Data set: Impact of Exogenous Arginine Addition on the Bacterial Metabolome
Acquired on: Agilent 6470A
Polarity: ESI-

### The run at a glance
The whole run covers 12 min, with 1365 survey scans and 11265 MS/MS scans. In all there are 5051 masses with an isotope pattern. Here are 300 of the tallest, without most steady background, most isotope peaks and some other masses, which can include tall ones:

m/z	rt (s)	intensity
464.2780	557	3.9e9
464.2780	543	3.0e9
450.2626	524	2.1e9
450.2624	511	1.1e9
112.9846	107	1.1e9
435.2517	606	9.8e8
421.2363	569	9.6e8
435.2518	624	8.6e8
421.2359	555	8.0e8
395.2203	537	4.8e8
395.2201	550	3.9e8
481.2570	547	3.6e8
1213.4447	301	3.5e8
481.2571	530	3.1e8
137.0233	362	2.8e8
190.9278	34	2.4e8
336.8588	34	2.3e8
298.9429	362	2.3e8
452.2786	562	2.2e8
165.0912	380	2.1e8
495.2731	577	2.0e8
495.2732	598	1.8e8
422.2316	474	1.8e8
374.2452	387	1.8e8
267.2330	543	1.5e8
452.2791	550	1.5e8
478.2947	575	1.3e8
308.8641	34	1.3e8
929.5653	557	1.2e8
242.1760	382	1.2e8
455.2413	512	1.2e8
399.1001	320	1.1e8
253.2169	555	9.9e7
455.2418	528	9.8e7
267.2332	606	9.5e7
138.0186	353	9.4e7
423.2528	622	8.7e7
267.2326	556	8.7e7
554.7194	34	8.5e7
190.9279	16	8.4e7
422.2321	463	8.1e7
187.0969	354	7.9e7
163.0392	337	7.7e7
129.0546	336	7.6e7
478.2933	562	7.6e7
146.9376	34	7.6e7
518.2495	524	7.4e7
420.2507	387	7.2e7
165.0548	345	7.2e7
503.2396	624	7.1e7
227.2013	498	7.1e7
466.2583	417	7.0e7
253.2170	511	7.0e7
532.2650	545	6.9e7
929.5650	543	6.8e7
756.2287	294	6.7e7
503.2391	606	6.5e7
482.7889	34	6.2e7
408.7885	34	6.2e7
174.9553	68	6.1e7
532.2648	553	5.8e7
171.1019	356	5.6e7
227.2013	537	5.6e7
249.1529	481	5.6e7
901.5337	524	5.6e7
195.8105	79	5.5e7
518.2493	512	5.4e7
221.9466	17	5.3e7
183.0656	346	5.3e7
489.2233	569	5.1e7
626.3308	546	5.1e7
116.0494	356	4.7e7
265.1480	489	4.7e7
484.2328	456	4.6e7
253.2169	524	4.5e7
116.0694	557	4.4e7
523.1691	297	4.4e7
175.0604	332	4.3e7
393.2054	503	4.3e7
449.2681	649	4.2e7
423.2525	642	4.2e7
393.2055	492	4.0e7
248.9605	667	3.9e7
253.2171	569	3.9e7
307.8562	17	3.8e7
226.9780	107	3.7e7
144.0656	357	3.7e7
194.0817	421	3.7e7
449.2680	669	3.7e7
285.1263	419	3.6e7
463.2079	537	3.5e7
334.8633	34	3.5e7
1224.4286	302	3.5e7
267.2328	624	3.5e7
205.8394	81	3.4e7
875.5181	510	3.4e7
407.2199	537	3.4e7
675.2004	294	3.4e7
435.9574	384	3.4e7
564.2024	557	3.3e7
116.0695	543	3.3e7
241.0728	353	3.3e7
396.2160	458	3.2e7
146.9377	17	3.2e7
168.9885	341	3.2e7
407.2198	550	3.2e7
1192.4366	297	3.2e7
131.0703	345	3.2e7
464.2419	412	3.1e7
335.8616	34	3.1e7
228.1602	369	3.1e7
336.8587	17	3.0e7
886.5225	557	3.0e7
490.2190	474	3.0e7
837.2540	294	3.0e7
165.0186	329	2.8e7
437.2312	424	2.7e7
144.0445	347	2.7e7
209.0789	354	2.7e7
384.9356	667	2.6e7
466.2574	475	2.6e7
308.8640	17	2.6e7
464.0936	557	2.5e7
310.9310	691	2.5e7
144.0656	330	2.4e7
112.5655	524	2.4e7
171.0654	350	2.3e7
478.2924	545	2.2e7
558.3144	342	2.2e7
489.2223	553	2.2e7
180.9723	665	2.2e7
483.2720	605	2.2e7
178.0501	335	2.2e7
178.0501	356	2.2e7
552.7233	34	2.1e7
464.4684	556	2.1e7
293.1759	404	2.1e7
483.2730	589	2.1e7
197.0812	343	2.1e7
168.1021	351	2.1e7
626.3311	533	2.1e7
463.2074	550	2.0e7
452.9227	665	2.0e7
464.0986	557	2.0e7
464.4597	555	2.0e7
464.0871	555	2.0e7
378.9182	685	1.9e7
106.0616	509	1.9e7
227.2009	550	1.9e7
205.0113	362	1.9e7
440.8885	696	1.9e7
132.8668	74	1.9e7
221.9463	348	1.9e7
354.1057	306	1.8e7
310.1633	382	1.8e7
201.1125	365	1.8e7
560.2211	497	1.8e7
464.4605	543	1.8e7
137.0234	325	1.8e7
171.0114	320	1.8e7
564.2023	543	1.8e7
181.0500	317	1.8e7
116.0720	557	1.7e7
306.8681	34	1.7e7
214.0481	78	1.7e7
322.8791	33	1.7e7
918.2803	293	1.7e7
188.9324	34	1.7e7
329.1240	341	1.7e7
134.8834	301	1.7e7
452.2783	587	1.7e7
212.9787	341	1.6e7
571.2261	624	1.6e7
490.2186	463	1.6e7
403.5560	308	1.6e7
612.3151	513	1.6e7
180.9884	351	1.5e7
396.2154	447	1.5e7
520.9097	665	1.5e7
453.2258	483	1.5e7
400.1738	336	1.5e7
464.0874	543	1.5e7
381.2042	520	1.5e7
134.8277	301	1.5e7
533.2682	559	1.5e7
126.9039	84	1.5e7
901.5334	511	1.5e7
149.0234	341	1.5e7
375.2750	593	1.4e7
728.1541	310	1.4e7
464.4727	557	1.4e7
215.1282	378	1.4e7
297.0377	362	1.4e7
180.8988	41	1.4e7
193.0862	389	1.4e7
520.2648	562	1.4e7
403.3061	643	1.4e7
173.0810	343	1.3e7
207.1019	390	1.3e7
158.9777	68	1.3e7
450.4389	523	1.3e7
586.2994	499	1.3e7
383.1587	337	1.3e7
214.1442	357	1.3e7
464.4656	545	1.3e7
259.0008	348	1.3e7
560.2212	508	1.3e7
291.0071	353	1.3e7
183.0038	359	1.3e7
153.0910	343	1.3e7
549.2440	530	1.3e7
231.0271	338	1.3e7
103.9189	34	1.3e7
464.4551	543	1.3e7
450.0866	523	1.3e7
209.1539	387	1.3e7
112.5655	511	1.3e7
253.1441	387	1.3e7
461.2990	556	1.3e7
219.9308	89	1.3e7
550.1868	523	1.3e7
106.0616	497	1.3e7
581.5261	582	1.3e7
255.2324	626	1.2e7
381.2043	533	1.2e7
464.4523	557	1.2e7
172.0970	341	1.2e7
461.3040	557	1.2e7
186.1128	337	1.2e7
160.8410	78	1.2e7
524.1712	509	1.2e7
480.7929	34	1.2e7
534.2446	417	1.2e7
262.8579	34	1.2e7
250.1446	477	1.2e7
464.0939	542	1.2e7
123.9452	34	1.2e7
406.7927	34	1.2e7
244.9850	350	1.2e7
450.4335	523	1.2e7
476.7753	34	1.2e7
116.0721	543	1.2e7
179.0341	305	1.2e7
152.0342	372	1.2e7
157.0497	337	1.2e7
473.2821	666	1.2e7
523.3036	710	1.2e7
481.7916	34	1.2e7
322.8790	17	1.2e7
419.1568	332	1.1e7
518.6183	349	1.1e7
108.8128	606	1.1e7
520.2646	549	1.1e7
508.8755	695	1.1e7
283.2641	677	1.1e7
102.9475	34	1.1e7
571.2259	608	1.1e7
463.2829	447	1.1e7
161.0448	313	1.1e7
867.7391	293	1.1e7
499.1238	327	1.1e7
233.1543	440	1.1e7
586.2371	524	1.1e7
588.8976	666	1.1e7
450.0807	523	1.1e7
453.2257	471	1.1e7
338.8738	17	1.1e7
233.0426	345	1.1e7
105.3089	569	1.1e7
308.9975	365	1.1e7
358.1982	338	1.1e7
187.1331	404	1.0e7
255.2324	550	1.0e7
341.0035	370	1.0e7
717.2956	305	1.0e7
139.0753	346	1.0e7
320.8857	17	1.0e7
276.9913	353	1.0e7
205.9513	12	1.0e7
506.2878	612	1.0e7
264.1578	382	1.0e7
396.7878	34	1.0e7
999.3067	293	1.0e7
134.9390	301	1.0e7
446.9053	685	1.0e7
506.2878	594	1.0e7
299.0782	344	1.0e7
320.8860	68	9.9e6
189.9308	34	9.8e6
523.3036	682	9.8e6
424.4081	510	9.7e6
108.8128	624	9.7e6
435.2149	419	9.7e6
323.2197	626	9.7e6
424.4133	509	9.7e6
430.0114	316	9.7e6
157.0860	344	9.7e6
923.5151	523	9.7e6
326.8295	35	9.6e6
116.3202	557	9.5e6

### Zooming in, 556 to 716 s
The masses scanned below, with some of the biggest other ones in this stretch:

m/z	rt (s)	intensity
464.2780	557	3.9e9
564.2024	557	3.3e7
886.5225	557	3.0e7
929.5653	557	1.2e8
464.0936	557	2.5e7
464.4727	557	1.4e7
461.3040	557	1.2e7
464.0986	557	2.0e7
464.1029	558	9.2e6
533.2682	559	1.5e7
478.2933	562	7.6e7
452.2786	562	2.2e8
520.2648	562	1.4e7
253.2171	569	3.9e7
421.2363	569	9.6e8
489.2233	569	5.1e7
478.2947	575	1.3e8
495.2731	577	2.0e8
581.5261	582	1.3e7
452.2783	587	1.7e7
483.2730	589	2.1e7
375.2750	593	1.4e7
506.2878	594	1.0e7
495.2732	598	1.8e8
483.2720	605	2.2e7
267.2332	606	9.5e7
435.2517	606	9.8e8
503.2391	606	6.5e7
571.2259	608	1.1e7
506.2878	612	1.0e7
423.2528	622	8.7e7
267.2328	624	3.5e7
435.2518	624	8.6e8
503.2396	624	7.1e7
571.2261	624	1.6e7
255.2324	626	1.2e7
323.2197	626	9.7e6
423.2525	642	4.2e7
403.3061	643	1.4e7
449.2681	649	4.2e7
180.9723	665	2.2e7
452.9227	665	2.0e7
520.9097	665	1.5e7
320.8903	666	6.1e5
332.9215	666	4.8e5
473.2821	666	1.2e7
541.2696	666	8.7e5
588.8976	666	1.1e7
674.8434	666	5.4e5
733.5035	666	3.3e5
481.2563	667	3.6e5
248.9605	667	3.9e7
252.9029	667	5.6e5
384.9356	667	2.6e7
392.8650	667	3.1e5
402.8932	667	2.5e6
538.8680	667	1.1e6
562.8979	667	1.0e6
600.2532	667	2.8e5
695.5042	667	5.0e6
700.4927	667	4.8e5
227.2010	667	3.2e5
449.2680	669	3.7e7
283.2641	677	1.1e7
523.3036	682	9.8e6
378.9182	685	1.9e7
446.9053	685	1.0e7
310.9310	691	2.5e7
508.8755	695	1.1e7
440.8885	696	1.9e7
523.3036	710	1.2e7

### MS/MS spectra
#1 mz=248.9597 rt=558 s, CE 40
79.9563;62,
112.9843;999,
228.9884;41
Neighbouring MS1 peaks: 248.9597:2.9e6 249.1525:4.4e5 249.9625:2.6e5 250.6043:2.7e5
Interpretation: The ion is C10H2O6P-. Possibly formed in the source. Some main peaks are unassigned, so the spectrum may be mixed.

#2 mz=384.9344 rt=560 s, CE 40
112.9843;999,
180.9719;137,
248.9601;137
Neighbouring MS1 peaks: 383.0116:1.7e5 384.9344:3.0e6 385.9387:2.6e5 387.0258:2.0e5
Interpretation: Likely salt cluster ion: C6O6F9Na2-.

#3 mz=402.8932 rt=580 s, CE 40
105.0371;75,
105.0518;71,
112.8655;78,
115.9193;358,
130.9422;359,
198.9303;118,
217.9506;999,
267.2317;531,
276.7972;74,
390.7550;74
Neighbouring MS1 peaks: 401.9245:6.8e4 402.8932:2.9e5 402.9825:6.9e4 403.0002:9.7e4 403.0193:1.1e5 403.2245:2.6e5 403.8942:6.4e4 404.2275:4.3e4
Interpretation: Likely inorganic or metal-containing ion. The spectrum may be mixed.

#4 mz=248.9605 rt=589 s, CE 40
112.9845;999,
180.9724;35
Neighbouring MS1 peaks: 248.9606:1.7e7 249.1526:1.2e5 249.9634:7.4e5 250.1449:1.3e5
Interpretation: Likely salt cluster ion: C4O4F6Na-.

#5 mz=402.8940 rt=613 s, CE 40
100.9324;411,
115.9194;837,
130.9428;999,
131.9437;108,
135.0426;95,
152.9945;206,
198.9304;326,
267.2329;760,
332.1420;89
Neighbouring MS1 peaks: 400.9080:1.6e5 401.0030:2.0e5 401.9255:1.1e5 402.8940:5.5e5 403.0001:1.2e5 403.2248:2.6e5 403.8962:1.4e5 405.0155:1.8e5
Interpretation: Likely inorganic or metal-containing ion.

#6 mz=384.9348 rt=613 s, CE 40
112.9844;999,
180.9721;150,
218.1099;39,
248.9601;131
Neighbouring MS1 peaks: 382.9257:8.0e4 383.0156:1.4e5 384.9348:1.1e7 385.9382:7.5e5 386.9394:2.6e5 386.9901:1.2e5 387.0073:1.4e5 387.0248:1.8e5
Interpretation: Likely salt cluster ion: C6O6F9Na2-.

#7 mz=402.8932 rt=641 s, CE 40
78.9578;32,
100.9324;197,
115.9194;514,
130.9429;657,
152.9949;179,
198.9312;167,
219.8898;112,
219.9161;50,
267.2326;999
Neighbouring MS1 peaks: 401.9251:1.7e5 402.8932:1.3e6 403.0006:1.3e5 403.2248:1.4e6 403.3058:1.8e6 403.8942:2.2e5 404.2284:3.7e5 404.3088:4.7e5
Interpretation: Likely inorganic or metal-containing ion. The spectrum may be mixed.

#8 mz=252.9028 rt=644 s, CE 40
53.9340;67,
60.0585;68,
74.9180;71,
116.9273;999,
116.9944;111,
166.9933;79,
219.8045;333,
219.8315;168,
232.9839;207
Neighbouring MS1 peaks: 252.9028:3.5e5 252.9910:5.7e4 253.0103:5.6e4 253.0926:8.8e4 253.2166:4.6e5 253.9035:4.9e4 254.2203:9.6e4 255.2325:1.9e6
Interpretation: Likely inorganic or metal-containing ion. The spectrum may be mixed.

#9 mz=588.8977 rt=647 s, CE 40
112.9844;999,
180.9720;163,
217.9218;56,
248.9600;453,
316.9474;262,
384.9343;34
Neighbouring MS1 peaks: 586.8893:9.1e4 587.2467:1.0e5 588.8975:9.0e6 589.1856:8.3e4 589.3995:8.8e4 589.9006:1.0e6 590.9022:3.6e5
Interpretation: Likely inorganic or metal-containing ion.

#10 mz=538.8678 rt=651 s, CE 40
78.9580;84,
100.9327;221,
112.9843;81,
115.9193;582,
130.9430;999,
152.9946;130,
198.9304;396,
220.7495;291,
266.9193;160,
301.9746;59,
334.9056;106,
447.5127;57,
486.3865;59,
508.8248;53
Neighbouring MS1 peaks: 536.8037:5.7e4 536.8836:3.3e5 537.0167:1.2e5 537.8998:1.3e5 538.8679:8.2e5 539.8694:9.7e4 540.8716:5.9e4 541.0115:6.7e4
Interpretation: Likely inorganic or metal-containing ion.

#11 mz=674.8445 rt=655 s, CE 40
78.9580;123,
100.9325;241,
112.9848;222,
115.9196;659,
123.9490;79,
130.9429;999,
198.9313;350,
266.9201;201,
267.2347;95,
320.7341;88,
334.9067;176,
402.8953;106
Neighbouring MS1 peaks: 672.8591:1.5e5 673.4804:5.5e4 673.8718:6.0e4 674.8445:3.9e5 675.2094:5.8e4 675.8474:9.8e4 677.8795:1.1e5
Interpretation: Likely inorganic or metal-containing ion.

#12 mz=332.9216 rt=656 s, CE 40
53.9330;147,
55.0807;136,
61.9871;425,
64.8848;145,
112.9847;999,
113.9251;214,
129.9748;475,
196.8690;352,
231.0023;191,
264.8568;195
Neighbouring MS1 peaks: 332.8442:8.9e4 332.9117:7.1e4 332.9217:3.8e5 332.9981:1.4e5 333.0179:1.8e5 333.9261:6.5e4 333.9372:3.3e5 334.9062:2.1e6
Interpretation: Likely inorganic or metal-containing ion. The spectrum may be mixed.

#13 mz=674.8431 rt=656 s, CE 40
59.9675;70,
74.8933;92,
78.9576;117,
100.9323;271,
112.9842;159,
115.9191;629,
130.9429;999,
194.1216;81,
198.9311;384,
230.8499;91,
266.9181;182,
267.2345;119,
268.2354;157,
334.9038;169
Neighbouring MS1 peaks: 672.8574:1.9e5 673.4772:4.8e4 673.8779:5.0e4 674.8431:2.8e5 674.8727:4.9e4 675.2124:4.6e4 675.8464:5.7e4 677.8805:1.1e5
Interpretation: Likely inorganic or metal-containing ion.

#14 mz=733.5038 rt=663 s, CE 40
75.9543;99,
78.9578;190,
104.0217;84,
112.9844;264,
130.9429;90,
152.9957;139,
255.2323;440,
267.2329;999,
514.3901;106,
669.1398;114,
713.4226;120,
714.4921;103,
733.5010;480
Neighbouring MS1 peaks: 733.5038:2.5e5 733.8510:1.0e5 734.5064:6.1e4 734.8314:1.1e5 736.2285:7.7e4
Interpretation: PG 16:0_17:1, C39H75O10P, [M-H]-; phosphatidylglycerol (or its isomer BMP) by its class-specific fragments.
Peaks: 733.5010 precursor | 267.2329 C17H31O2- | 255.2323 C16H31O2- | 152.9957 C3H6O5P- | 78.9578 O3P-

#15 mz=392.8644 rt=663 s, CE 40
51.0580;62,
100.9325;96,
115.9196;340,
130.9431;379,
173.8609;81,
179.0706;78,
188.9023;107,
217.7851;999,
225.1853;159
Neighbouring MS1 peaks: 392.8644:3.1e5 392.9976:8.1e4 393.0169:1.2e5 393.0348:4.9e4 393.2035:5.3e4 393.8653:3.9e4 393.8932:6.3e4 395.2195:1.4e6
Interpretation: Likely inorganic or metal-containing ion.

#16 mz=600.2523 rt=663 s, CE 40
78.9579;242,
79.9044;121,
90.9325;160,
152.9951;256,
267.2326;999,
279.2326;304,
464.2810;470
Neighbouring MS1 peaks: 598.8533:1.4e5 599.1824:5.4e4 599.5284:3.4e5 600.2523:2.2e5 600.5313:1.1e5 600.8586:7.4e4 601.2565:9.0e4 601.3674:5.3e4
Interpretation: Candidate ion formulas, none certain: C35H39NO6P- 0.09. The spectrum may be mixed.

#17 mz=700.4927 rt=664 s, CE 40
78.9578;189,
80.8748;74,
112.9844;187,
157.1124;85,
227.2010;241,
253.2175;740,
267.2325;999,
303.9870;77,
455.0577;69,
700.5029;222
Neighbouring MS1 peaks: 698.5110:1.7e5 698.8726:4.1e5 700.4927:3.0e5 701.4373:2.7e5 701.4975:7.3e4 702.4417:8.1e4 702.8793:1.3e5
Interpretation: Ion C38H71NO8P-, likely [M-H]- of C38H72NO8P; structure open. Likely class: Glycerophospholipids.
Peaks: 267.2325 C17H31O2- | 253.2175 C16H29O2- | 227.2010 C14H27O2- | 78.9578 O3P-

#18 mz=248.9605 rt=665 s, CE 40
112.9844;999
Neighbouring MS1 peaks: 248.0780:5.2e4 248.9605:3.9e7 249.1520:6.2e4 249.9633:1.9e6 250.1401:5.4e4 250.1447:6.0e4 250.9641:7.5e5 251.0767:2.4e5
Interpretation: Likely salt cluster ion: C4O4F6Na-.

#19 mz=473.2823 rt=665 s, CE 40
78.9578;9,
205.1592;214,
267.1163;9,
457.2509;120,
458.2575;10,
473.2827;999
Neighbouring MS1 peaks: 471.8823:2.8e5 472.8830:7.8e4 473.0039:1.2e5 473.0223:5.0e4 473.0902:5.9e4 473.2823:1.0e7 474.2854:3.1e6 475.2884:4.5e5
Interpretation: Ion C28H42O4P-, likely [M-H]- of C28H43O4P; structure open.
Structure candidates for C28H43O4P [M-H]-, most likely first: bis(2,4-ditert-butylphenyl) hydrogen phosphate, CC(C)(C)c1ccc(OP(=O)(O)Oc2ccc(C(C)(C)C)cc2C(C)(C)C)c(C(C)(C)C)c1 0.44 | bis(3,5-ditert-butyl-4-hydroxyphenyl)phosphinic acid, CC(C)(C)c1cc(P(=O)(O)c2cc(C(C)(C)C)c(O)c(C(C)(C)C)c2)cc(C(C)(C)C)c1O 0.11 | bis(3,5-ditert-butylphenyl) hydrogen phosphate, CC(C)(C)c1cc(OP(=O)(O)Oc2cc(C(C)(C)C)cc(C(C)(C)C)c2)cc(C(C)(C)C)c1 0.04 | none of these 0.41
Peaks: 473.2827 precursor | 457.2509 C27H38O4P- loss of CH4 | 267.1163 C14H20O3P- | 205.1592 C14H21O- | 78.9578 O3P-

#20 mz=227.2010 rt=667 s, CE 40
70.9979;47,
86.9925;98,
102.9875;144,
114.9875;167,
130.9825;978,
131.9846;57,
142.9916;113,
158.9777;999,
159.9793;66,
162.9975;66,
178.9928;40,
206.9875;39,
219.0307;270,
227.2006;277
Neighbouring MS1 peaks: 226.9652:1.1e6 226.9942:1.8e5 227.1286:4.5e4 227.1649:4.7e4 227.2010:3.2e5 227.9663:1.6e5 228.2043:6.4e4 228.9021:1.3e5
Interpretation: The ion is C14H27O2-. Possibly formed in the source. Some main peaks are unassigned, so the spectrum may be mixed. The spectrum may be mixed.

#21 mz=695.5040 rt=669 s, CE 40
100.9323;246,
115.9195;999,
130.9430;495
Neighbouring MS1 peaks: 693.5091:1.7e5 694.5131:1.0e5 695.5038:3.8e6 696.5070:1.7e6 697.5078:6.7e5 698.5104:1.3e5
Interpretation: Likely inorganic or metal-containing ion.

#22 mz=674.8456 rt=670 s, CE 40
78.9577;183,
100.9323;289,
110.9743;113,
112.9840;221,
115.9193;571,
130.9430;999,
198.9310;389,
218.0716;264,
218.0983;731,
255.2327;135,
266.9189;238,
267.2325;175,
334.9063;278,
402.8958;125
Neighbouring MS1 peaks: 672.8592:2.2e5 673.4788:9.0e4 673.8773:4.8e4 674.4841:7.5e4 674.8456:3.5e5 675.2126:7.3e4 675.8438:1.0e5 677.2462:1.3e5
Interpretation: Likely inorganic or metal-containing ion.

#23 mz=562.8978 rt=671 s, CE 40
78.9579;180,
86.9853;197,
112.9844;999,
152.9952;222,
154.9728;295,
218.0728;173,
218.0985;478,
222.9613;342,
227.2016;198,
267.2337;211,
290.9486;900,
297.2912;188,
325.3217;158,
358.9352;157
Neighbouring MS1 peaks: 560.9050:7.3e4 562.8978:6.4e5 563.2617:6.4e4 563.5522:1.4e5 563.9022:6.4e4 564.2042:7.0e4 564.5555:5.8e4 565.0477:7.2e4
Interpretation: Likely inorganic or metal-containing ion.

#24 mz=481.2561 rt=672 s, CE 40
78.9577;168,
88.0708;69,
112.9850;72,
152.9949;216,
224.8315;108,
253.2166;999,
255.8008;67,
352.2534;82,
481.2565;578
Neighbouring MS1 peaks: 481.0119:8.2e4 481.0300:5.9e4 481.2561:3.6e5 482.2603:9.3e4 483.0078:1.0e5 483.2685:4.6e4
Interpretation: The ion is C22H42O9P-.
Peaks: 481.2565 precursor | 253.2166 C16H29O2- | 152.9949 C3H6O5P- | 78.9577 O3P-

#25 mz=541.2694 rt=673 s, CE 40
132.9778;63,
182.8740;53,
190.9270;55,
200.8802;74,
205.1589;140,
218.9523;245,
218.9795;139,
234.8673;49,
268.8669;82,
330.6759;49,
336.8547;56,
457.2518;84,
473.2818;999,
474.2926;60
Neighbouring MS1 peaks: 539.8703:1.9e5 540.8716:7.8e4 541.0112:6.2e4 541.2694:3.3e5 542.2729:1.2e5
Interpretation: Comes out with scan 19, and together they fit one molecule, C28H43O4P, as [M-H]- there and [M-H+HCOONa]- here. So this ion is probably C29H43NaO6P-.
Peaks: 205.1589 C14H21O-

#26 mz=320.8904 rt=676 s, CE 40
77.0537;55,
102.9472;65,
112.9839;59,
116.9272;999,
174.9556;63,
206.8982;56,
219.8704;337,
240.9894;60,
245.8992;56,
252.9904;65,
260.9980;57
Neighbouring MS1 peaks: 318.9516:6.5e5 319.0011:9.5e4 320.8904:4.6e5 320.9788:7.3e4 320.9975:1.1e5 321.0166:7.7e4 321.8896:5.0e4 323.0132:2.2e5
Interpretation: Likely inorganic or metal-containing ion.

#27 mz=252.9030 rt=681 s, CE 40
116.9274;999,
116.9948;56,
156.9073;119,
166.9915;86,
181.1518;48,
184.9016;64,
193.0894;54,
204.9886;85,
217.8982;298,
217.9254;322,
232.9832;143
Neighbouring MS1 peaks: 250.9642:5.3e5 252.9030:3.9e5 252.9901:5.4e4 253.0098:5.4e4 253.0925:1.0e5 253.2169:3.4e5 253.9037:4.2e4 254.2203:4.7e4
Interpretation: Likely inorganic or metal-containing ion. The spectrum may be mixed.

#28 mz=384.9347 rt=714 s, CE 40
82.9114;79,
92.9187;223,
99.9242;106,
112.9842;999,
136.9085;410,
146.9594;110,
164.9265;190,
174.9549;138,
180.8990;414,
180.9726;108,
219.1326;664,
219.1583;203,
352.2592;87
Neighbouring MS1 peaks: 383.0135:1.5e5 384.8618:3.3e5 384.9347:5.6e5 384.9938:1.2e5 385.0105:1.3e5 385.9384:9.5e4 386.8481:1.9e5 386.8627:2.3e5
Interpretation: Likely inorganic or metal-containing ion. The spectrum may be mixed.

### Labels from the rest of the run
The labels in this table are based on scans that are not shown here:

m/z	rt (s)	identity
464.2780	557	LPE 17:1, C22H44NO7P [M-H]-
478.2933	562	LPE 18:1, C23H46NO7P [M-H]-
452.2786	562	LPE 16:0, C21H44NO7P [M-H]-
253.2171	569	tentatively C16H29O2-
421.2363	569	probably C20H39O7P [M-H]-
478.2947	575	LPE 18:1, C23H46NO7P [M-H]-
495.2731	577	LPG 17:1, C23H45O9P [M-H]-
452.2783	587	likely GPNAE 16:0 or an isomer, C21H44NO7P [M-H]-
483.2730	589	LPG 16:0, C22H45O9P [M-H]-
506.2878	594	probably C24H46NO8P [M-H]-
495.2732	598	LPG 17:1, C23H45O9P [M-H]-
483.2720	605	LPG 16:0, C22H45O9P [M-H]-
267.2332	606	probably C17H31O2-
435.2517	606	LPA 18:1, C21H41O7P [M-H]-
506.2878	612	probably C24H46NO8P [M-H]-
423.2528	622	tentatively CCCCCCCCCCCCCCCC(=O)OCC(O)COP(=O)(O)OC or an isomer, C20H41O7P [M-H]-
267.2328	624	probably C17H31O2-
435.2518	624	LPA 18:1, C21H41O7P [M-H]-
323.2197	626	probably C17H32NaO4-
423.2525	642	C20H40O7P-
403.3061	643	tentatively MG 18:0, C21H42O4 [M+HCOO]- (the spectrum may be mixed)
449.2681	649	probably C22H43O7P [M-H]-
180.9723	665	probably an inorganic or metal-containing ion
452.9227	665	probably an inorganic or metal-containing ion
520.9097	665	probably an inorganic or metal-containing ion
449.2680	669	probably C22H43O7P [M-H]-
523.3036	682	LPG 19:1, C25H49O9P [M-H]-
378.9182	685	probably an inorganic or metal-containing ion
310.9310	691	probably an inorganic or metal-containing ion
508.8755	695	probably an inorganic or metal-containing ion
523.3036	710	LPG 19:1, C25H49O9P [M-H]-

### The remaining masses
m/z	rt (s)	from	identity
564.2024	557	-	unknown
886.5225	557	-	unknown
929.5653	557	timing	probably [2M-H]- of the molecule that gives 464.2780 (LPE 17:1)
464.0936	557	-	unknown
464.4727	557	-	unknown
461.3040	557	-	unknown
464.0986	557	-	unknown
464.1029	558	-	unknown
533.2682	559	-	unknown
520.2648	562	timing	probably [M-H+HCOONa]- of the molecule that gives 452.2786 (LPE 16:0)
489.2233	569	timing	probably [M-H+HCOONa]- of the molecule that gives 421.2363 (C20H39O7P)
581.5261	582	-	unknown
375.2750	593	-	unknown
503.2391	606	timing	probably [M-H+HCOONa]- of the molecule that gives 435.2517 (LPA 18:1)
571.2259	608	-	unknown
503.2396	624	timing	probably [M-H+HCOONa]- of the molecule that gives 435.2518 (LPA 18:1)
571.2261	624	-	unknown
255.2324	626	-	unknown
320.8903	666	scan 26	probably an inorganic or metal-containing ion
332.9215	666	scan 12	probably an inorganic or metal-containing ion
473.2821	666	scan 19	probably C28H43O4P [M-H]-
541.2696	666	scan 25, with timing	probably [M-H+HCOONa]- of the molecule that gives 473.2821 (C28H43O4P)
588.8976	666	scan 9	probably an inorganic or metal-containing ion
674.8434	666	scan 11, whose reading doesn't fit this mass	unknown
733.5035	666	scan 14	PG 16:0_17:1 or its isomer BMP, C39H75O10P [M-H]-
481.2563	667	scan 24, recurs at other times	C22H42O9P- (perhaps background, or a peak's tail)
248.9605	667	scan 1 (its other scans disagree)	probably C10H2O6P- (the spectrum may be mixed)
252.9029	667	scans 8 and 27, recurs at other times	probably an inorganic or metal-containing ion (perhaps background, or a peak's tail)
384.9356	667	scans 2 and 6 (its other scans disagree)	probably a salt cluster ion
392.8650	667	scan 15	probably an inorganic or metal-containing ion
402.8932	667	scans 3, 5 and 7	probably an inorganic or metal-containing ion
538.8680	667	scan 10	probably an inorganic or metal-containing ion
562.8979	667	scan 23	probably an inorganic or metal-containing ion
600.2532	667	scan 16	unknown
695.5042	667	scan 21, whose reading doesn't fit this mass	unknown
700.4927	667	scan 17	probably C38H72NO8P [M-H]-
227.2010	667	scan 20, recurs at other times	probably C14H27O2- (the spectrum may be mixed) (perhaps background, or a peak's tail)
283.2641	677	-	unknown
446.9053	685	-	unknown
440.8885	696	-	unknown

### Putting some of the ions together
- At 557 s, 2 masses probably come from one molecule, LPE 17:1 (C22H44NO7P): 464.2780 [M-H]- and 929.5653 [2M-H]-.
- At 562 s, 2 masses probably come from one molecule, LPE 16:0 (C21H44NO7P): 452.2786 [M-H]- and 520.2648 [M-H+HCOONa]-.
- At 569 s, 2 masses probably come from one molecule, C20H39O7P: 421.2363 [M-H]- and 489.2233 [M-H+HCOONa]-.
- At 606 s, 2 masses probably come from one molecule, LPA 18:1 (C21H41O7P): 435.2517 [M-H]- and 503.2391 [M-H+HCOONa]-.
- At 624 s, 2 masses probably come from one molecule, LPA 18:1 (C21H41O7P): 435.2518 [M-H]- and 503.2396 [M-H+HCOONa]-.
- At 666 s, 2 masses probably come from one molecule, C28H43O4P: 473.2821 [M-H]- and 541.2696 [M-H+HCOONa]-.